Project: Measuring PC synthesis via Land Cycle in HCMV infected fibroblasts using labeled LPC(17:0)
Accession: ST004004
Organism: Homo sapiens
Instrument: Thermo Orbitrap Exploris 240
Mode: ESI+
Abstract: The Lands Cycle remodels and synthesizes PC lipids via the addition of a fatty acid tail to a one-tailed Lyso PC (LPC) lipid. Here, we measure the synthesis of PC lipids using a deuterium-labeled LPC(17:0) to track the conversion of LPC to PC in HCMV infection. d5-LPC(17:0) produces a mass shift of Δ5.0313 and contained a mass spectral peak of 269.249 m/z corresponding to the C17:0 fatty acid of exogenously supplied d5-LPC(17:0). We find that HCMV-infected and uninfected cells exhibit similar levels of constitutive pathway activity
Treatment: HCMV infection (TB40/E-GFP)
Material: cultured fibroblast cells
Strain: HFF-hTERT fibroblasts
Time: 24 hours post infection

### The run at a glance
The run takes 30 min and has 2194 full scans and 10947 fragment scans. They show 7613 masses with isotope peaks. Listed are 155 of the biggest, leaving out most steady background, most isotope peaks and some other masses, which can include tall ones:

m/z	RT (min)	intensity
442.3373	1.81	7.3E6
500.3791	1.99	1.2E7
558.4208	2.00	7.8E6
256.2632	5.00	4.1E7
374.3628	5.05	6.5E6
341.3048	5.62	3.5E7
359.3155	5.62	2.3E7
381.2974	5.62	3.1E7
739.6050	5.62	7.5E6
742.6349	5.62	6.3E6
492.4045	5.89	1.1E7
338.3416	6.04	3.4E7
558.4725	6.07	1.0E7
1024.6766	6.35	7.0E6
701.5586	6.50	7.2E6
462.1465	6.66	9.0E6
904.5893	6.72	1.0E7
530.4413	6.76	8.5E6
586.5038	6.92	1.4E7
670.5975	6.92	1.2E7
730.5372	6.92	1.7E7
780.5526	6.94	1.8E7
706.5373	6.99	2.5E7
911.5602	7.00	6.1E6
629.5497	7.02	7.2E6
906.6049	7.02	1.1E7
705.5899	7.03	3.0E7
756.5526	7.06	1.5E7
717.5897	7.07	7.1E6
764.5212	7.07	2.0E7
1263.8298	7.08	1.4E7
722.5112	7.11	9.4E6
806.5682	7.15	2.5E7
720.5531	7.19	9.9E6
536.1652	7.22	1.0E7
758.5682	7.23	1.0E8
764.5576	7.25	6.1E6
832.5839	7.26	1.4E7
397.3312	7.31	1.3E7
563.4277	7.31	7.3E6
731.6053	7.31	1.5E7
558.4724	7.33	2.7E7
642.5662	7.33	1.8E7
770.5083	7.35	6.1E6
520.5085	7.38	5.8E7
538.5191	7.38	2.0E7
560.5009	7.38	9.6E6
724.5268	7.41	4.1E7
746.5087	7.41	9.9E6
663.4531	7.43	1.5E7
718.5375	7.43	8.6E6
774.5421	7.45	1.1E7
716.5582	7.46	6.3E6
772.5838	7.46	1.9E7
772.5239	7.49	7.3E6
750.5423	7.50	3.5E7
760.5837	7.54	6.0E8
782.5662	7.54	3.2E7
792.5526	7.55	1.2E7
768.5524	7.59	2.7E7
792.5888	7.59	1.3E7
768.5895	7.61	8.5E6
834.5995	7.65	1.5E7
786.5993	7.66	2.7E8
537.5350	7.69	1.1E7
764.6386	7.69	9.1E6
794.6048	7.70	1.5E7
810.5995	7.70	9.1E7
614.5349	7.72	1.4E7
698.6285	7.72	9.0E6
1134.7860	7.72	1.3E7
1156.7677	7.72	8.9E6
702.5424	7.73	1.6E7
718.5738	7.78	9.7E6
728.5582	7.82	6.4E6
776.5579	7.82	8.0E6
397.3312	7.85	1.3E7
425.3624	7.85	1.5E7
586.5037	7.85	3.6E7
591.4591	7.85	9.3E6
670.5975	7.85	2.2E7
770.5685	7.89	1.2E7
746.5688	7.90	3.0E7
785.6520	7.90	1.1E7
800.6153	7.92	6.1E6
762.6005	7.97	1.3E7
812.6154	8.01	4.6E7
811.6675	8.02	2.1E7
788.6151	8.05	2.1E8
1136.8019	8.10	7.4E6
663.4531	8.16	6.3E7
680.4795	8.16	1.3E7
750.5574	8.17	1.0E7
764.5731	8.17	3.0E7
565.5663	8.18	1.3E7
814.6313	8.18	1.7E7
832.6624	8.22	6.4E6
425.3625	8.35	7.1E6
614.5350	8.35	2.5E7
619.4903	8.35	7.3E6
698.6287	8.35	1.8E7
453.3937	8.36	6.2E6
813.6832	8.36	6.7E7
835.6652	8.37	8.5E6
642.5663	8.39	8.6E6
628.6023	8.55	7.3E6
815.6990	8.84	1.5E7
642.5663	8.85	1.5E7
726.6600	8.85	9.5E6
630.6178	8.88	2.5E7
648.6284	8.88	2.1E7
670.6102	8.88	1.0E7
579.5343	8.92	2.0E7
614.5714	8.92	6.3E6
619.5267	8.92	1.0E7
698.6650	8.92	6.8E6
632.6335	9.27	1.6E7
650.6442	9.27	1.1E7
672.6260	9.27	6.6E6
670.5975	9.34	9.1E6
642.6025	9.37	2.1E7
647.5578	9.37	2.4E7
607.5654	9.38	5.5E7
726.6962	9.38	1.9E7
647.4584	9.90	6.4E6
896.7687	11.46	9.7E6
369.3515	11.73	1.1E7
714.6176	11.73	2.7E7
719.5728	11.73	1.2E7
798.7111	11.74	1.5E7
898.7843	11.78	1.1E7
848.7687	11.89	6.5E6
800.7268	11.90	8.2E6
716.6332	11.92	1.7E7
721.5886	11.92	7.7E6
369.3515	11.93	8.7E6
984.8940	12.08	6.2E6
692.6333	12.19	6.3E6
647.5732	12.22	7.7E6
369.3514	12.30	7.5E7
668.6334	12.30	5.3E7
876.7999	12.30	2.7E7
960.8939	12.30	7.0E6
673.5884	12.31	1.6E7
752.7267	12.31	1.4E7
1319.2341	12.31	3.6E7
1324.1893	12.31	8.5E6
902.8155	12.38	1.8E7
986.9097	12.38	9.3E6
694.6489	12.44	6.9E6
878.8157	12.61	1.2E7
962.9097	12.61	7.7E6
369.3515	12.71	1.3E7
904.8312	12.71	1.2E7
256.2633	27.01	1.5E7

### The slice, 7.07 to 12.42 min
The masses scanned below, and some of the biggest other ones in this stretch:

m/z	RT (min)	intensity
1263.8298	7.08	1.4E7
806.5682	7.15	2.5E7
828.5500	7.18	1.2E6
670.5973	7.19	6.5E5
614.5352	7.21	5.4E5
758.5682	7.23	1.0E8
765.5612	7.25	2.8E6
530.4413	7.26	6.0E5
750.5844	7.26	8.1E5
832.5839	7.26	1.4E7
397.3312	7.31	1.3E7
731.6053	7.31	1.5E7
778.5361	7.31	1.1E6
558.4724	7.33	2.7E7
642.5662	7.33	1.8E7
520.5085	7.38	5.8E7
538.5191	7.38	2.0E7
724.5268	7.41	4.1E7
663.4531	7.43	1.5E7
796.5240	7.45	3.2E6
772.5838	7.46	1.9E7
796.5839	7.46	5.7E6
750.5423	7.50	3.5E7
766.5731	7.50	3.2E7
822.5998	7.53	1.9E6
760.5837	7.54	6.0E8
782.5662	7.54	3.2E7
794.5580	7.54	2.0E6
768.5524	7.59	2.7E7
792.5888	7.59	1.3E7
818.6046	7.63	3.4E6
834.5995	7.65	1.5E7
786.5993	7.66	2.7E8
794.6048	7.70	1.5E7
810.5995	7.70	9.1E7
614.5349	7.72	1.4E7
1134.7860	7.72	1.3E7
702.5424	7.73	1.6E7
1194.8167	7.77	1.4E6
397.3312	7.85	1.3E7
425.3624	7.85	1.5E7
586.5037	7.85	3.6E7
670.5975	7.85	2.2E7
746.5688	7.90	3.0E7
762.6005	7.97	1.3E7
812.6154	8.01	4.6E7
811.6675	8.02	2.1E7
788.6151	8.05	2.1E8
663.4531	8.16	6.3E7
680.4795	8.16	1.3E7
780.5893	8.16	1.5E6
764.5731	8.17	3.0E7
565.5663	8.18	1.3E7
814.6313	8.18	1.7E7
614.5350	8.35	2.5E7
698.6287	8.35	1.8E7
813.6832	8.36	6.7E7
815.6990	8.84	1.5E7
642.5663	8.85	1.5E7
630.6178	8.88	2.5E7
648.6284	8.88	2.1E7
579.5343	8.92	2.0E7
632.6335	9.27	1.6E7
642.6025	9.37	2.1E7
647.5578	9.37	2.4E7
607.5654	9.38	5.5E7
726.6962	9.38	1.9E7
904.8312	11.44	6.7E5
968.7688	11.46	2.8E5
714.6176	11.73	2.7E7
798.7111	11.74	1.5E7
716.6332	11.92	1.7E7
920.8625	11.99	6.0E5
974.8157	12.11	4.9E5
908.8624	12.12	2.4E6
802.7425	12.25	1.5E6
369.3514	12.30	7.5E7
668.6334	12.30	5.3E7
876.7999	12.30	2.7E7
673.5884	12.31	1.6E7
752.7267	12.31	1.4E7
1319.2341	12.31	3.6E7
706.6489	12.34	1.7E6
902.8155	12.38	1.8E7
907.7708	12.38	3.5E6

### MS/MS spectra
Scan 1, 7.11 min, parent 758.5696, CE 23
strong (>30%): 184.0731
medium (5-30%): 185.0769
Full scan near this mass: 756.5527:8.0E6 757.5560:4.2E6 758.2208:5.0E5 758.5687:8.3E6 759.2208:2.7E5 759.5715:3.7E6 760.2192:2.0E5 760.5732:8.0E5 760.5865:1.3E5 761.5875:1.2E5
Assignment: Tentatively the lipid PC 34:2 (C42H80NO8P, [M+H]+).
Peak assignments: 184.0731 C5H15NO4P+

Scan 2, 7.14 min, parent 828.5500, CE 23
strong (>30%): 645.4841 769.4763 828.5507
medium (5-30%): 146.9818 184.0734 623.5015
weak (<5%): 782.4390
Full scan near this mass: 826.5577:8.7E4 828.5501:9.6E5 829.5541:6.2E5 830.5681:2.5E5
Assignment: Ion C46H80NNaO8P+, likely [M+Na]+ of C46H80NO8P; structure open.
Peak assignments: 828.5507 C46H80NNaO8P+ (precursor); 769.4763 C43H71NaO8P+ (loss of C3H9N); 146.9818 C2H5NaO4P+

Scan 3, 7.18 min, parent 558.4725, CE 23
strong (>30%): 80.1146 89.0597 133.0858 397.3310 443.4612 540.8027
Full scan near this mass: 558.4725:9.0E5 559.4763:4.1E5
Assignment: Best ion formula, uncertain: C32H64NO6+.
Peak assignments: 397.3310 C24H45O4+ (loss of C8H19NO2)

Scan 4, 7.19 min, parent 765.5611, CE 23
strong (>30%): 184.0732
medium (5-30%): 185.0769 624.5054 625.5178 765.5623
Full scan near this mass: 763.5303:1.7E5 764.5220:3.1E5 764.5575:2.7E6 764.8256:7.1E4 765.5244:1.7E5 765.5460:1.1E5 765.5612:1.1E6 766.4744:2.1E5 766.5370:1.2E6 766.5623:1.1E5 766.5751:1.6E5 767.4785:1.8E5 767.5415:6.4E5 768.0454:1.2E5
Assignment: Likely the lipid PC O-36:6 (C44H78NO7P, [M+H]+). What was isolated is the M+1 isotope of that ion.

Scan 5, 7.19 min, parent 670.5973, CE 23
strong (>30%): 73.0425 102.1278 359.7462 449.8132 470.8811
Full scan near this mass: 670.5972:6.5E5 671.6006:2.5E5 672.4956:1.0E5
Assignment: Best ion formula, uncertain: C40H80NO6+. Some main peaks are unassigned, so the spectrum may be mixed.

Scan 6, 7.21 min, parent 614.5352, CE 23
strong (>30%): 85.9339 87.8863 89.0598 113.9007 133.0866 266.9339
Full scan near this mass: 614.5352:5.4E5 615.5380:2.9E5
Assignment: The ion is C36H72NO6+. This scan alone may not settle the call. Some main peaks are unassigned, so the spectrum may be mixed.

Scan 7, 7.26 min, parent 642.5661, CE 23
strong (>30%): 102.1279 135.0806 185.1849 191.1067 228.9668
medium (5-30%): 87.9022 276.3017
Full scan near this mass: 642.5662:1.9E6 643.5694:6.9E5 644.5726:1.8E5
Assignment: Best ion formula, uncertain: C38H76NO6+. This scan alone may not settle the call.
Peak assignments: 191.1067 C12H15O2+; 135.0806 C9H11O+; 102.1279 C6H16N+

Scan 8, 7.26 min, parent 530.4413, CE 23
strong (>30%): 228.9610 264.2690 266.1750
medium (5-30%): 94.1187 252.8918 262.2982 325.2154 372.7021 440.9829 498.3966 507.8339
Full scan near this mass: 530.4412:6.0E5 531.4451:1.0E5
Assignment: Best ion formula, uncertain: C30H60NO6+. This scan alone may not settle the call. Some main peaks are unassigned, so the spectrum may be mixed.

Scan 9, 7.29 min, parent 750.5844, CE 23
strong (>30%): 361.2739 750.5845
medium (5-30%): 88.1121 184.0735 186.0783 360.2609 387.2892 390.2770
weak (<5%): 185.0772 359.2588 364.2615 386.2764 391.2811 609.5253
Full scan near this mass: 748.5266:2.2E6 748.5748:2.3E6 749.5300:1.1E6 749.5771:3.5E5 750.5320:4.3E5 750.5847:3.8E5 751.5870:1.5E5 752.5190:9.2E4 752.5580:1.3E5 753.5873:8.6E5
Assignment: No formula scored well. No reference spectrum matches. The spectrum may be mixed.

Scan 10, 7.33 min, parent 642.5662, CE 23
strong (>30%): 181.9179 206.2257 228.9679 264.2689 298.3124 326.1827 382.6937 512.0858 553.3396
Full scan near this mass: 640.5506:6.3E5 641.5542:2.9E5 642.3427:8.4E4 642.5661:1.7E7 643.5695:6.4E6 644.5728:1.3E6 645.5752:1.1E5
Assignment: Best ion formula, uncertain: C38H76NO6+. Some main peaks are unassigned, so the spectrum may be mixed.

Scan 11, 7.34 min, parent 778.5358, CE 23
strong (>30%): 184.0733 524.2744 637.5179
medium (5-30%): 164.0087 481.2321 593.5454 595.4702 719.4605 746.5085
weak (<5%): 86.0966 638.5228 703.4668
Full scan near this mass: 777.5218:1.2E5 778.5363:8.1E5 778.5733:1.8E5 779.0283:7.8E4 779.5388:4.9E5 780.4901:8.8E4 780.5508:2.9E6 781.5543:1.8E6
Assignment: The ion is C44H77NO8P+. Class: Glycerophospholipids. This scan alone may not settle the call.
Peak assignments: 637.5179 C42H69O4+ (loss of C2H8NO4P); 184.0733 C5H15NO4P+; 86.0966 C5H12N+

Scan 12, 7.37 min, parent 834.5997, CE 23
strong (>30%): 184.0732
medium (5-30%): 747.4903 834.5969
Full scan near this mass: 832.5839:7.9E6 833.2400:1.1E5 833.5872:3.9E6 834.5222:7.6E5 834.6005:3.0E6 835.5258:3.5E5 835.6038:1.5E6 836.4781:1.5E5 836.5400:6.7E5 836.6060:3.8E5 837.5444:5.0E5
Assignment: Ion C48H85NO8P+, likely [M+H]+ of C48H84NO8P; structure open.
Peak assignments: 834.5969 C48H85NO8P+ (precursor); 184.0732 C5H15NO4P+

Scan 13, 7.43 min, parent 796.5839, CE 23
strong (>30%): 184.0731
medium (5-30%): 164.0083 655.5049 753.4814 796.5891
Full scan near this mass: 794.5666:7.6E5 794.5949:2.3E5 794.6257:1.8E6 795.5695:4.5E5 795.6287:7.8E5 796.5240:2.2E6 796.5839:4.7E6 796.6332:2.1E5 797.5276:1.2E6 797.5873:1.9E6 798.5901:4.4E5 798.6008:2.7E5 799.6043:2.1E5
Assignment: The ion is C45H83NO8P+.
Peak assignments: 796.5891 C45H83NO8P+ (precursor); 655.5049 C38H72O6P+ (loss of C7H11NO2); 184.0731 C5H15NO4P+

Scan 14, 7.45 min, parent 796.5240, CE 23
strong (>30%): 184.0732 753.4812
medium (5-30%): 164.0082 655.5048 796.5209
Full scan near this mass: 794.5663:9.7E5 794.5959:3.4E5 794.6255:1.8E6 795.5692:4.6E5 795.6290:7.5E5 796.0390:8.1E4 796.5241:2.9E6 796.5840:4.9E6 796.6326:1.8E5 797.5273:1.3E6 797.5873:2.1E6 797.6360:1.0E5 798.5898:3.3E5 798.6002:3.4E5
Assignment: The ion is C45H76NNaO7P+.
Peak assignments: 796.5209 C45H76NNaO7P+ (precursor); 753.4812 C43H71NaO7P+ (loss of C2H5N); 655.5048 C43H68NaO3+ (loss of C2H8NO4P); 164.0082 C2H8NNaO4P+

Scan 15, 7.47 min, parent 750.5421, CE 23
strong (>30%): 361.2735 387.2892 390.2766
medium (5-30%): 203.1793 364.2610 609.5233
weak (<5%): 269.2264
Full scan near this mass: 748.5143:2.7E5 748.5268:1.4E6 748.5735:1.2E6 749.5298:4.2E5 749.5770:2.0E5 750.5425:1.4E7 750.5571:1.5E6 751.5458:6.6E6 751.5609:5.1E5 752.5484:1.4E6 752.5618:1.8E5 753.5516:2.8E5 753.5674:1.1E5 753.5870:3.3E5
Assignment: Ion C43H77NO7P+, likely [M+H]+ of C43H76NO7P; structure open.
Peak assignments: 609.5233 C41H69O3+ (loss of C2H8NO4P); 390.2766 C20H41NO4P+; 387.2892 C25H39O3+; 364.2610 C18H39NO4P+; 361.2735 C23H37O3+; 269.2264 C20H29+; 203.1793 C15H23+

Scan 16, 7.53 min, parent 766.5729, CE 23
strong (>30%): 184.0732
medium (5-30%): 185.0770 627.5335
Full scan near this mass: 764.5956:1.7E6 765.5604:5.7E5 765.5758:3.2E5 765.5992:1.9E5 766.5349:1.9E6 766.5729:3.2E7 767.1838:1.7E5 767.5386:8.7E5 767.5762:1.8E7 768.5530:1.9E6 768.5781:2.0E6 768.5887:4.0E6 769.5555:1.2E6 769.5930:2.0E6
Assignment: ether phosphatidylcholine; PC O-36:5; C44H80NO7P; [M+H]+.
Peak assignments: 627.5335 C41H71O4+ (loss of C3H10NO3P); 184.0732 C5H15NO4P+

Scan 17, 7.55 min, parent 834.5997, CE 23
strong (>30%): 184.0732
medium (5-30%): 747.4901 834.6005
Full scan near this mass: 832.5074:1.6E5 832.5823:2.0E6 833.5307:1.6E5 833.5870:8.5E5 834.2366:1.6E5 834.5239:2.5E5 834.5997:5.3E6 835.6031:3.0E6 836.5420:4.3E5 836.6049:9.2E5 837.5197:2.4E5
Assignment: Ion C48H85NO8P+, likely [M+H]+ of C48H84NO8P; structure open. Class: Glycerophospholipids.
Peak assignments: 834.6005 C48H85NO8P+ (precursor); 184.0732 C5H15NO4P+

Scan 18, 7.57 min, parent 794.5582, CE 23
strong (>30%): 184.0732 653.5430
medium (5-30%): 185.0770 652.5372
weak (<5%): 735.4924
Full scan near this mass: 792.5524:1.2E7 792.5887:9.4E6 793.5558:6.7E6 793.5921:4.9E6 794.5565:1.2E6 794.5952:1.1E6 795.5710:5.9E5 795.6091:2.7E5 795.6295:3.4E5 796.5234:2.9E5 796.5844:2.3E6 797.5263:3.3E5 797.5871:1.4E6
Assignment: The ion is C45H79NO8P+. What was isolated is the M+2 isotope of that ion.

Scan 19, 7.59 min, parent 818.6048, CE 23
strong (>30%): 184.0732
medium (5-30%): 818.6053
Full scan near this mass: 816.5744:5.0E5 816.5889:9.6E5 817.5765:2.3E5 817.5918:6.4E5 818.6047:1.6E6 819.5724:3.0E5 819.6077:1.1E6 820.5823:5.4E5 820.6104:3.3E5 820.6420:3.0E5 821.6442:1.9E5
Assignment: ether phosphatidylcholine; PC O-40:7; C48H84NO7P; [M+H]+.
Peak assignments: 818.6053 C48H85NO7P+ (precursor); 184.0732 C5H15NO4P+

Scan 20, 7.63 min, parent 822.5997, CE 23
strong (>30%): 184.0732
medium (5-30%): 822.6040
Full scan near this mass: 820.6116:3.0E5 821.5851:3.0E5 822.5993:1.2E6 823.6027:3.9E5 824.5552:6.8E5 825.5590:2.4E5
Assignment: The ion is C47H85NO8P+.
Peak assignments: 822.6040 C47H85NO8P+ (precursor); 184.0732 C5H15NO4P+

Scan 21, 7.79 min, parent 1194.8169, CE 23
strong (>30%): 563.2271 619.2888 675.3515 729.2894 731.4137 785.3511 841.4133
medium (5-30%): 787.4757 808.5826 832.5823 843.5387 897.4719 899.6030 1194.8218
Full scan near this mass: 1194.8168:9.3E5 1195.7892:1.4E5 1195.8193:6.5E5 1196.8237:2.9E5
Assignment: Antioxidant 1010, CC(C)(C)c1cc(CCC(=O)OCC(COC(=O)CCc2cc(C(C)(C)C)c(O)c(C(C)(C)C)c2)(COC(=O)CCc2cc(C(C)(C)C)c(O)c(C(C)(C)C)c2)COC(=O)CCc2cc(C(C)(C)C)c(O)c(C(C)(C)C)c2)cc(C(C)(C)C)c1O; C73H108O12, [M+NH4]+. No standard was run.
Peak assignments: 1194.8218 C73H112NO12+ (precursor); 899.6030 C56H83O9+; 843.5387 C52H75O9+; 841.4133 C49H61O12+; 787.4757 C48H67O9+; 785.3511 C45H53O12+; 731.4137 C44H59O9+; 729.2894 C41H45O12+; 675.3515 C40H51O9+

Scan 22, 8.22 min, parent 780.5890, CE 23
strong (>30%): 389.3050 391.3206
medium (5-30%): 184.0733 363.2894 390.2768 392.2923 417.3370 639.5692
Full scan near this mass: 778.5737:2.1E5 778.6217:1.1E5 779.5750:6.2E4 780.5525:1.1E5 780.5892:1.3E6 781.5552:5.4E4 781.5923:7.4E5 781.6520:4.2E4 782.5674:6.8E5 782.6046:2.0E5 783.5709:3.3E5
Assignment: The ion is C45H83NO7P+. This scan alone may not settle the call.
Peak assignments: 639.5692 C43H75O3+ (loss of C2H8NO4P); 417.3370 C27H45O3+; 392.2923 C20H43NO4P+; 391.3206 C25H43O3+; 390.2768 C20H41NO4P+; 389.3050 C25H41O3+; 363.2894 C23H39O3+; 184.0733 C5H15NO4P+

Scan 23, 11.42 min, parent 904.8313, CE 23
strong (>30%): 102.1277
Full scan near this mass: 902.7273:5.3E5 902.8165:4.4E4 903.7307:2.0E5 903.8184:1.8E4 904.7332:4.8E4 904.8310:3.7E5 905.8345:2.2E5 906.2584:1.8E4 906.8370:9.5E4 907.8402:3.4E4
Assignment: The ion is C57H110NO6+.

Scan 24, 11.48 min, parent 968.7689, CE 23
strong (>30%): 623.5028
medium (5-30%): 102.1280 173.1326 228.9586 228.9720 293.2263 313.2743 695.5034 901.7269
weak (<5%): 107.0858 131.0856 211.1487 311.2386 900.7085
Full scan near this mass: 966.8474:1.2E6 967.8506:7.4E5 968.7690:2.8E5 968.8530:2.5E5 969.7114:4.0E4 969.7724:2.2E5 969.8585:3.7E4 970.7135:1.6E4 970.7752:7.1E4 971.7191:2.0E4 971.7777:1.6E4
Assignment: The ion is C63H102NO6+.
Peak assignments: 901.7269 C59H97O6+ (loss of C4H5N); 900.7085 C58H94NO6+ (loss of C5H8); 695.5034 C47H67O4+; 623.5028 C41H67O4+; 313.2743 C19H37O3+; 293.2263 C22H29+; 211.1487 C16H19+; 173.1326 C13H17+; 131.0856 C10H11+; 107.0858 C8H11+

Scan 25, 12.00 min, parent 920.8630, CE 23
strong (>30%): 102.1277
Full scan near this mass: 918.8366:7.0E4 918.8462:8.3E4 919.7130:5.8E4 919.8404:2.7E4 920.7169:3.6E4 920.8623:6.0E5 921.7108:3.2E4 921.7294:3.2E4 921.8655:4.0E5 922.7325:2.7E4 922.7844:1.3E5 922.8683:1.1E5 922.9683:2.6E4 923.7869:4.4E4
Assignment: The ion is C58H114NO6+.

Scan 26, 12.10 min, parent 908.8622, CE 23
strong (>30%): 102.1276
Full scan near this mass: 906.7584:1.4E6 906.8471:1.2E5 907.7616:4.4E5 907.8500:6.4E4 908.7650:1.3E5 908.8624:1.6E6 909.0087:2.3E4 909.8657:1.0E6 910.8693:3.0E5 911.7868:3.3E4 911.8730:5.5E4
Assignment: The ion is C57H114NO6+.

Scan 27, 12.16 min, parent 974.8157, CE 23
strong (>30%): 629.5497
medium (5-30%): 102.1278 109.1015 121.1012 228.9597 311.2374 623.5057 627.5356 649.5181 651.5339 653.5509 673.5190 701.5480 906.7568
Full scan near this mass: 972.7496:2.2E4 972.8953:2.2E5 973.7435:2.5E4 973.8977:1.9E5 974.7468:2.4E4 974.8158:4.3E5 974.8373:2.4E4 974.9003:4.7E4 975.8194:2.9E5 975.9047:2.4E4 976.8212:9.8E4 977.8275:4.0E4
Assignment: The ion is C63H108NO6+.
Peak assignments: 701.5480 C47H73O4+; 673.5190 C45H69O4+; 653.5509 C43H73O4+; 651.5339 C43H71O4+; 649.5181 C43H69O4+; 629.5497 C41H73O4+; 627.5356 C41H71O4+; 311.2374 C22H31O+; 121.1012 C9H13+; 109.1015 C8H13+

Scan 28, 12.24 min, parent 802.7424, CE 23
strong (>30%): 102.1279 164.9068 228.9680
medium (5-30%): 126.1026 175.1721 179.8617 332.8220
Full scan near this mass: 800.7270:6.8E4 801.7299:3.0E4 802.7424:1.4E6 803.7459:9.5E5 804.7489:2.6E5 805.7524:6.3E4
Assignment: No formula scored well. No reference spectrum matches.

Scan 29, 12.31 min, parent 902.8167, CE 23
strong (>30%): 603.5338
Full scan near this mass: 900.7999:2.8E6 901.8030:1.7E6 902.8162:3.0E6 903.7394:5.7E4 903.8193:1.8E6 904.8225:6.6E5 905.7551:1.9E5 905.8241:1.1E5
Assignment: triacylglycerol; TG 54:3; C57H104O6; [M+NH4]+.
Peak assignments: 603.5338 C39H71O4+

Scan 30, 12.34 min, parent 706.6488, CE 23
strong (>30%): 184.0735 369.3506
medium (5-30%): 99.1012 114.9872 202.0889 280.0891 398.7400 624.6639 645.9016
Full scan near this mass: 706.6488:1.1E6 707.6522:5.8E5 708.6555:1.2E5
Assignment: Fragments are those of a cholesteryl ester. Mass fits CE 21:3, C48H80O2, as [M+NH4]+. The chain is known only by its carbons and double bonds.
Peak assignments: 369.3506 C27H45+

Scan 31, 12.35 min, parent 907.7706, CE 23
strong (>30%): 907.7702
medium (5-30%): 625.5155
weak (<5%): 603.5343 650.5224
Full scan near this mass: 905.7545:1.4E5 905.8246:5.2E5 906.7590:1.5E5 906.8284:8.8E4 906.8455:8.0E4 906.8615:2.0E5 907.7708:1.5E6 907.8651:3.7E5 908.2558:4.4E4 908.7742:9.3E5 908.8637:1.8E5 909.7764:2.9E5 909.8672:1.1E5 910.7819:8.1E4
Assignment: Comes out with scan 29, and together they fit one molecule, C57H104O6, as [M+NH4]+ there and [M+Na]+ here. The ion is then C57H104NaO6+.
Peak assignments: 907.7702 C57H104NaO6+ (precursor); 625.5155 C39H70NaO4+; 603.5343 C39H71O4+

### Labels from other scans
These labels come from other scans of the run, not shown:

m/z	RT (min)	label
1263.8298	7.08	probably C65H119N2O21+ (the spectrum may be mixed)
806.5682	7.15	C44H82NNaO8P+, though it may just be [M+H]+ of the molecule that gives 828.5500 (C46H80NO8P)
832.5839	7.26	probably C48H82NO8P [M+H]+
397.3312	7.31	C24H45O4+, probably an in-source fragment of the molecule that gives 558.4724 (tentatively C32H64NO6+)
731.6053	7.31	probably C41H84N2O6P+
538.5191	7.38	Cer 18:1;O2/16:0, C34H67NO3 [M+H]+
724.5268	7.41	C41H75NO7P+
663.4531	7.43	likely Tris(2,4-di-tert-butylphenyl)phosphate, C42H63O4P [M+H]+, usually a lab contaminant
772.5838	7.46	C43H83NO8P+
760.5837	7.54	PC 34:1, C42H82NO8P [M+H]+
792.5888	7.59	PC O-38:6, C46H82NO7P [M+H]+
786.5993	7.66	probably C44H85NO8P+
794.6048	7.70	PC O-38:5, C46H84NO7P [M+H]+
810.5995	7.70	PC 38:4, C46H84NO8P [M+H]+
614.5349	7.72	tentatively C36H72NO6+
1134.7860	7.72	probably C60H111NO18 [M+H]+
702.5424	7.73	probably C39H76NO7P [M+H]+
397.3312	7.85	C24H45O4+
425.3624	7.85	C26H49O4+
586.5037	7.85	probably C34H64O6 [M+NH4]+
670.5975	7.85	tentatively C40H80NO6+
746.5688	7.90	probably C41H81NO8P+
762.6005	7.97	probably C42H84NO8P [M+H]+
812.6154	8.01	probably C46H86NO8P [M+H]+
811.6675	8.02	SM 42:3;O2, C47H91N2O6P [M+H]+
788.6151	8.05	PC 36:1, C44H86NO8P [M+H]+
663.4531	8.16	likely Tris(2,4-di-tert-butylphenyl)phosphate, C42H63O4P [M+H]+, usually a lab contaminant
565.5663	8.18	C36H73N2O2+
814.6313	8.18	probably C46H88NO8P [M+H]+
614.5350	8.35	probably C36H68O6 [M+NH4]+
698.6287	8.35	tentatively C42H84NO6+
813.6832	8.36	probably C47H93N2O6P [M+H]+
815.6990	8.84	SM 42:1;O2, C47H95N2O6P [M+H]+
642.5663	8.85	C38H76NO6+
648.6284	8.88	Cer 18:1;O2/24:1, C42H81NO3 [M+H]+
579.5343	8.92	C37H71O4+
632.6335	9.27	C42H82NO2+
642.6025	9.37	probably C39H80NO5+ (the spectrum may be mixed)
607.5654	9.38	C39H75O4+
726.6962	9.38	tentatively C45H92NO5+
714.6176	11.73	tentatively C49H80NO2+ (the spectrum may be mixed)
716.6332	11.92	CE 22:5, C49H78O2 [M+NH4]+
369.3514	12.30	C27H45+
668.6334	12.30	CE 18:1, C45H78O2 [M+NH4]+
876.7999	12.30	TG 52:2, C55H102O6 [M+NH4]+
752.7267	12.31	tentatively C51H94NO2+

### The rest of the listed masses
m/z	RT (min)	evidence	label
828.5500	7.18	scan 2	probably C46H80NO8P [M+Na]+
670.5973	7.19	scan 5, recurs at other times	tentatively C40H80NO6+ (the spectrum may be mixed) (perhaps background, or a peak's tail)
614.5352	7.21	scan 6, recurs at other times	probably C36H72NO6+ (the spectrum may be mixed) (perhaps background, or a peak's tail)
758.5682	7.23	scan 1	tentatively PC 34:2, C42H80NO8P [M+H]+
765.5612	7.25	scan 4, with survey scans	probably an isotope peak of 764.5576
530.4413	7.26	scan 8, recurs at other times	tentatively C30H60NO6+ (the spectrum may be mixed) (perhaps background, or a peak's tail)
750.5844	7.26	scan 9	unknown
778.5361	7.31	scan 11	probably C44H77NO8P+
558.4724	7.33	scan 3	tentatively C32H64NO6+
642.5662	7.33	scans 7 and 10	tentatively C38H76NO6+
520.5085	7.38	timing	probably [M+H-H2O]+ of the molecule that gives 538.5191 (Cer 18:1;O2/16:0)
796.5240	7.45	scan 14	C45H76NNaO7P+
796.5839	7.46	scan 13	C45H83NO8P+
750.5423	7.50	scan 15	probably C43H76NO7P [M+H]+
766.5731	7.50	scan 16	PC O-36:5, C44H80NO7P [M+H]+
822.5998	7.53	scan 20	C47H85NO8P+
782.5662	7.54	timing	probably [M+Na]+ of the molecule that gives 760.5837 (PC 34:1)
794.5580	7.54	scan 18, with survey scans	probably an isotope peak of 792.5526
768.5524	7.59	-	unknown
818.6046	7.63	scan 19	PC O-40:7, C48H84NO7P [M+H]+
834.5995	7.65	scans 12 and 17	probably C48H84NO8P [M+H]+
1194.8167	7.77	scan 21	Antioxidant 1010, C73H108O12 [M+NH4]+, usually a lab contaminant
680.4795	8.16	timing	probably [M+NH4]+ of the molecule that gives 663.4531 (likely Tris(2,4-di-tert-butylphenyl)phosphate), usually a lab contaminant
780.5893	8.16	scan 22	probably C45H83NO7P+
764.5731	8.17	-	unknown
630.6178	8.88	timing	probably [M+H-H2O]+ of the molecule that gives 648.6284 (Cer 18:1;O2/24:1)
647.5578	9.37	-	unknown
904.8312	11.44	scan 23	C57H110NO6+
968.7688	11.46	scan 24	C63H102NO6+
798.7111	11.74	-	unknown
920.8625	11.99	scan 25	C58H114NO6+
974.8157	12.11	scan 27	C63H108NO6+
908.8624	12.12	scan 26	C57H114NO6+
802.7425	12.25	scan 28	unknown
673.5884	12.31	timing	probably [M+Na]+ of the molecule that gives 668.6334 (CE 18:1)
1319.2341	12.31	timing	probably [2M+NH4]+ of the molecule that gives 668.6334 (CE 18:1)
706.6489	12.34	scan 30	CE 21:3, C48H80O2 [M+NH4]+
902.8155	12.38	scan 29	TG 54:3, C57H104O6 [M+NH4]+
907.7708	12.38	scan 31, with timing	probably [M+Na]+ of the molecule that gives 902.8155 (TG 54:3)

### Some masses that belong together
- At 7.38 min, 2 masses probably come from one molecule, Cer 18:1;O2/16:0 (C34H67NO3): 538.5191 [M+H]+ and 520.5085 [M+H-H2O]+.
- At 7.54 min, 2 masses probably come from one molecule, PC 34:1 (C42H82NO8P): 760.5837 [M+H]+ and 782.5662 [M+Na]+.
- At 8.16 min, 2 masses probably come from one molecule, likely Tris(2,4-di-tert-butylphenyl)phosphate (C42H63O4P), usually a lab contaminant: 663.4531 [M+H]+ and 680.4795 [M+NH4]+.
- At 8.88 min, 2 masses probably come from one molecule, Cer 18:1;O2/24:1 (C42H81NO3): 648.6284 [M+H]+ and 630.6178 [M+H-H2O]+.
- At 12.30 min, 3 masses probably come from one molecule, CE 18:1 (C45H78O2): 668.6334 [M+NH4]+, 673.5884 [M+Na]+ and 1319.2341 [2M+NH4]+.
- At 12.38 min, 2 masses probably come from one molecule, TG 54:3 (C57H104O6): 902.8155 [M+NH4]+ and 907.7708 [M+Na]+.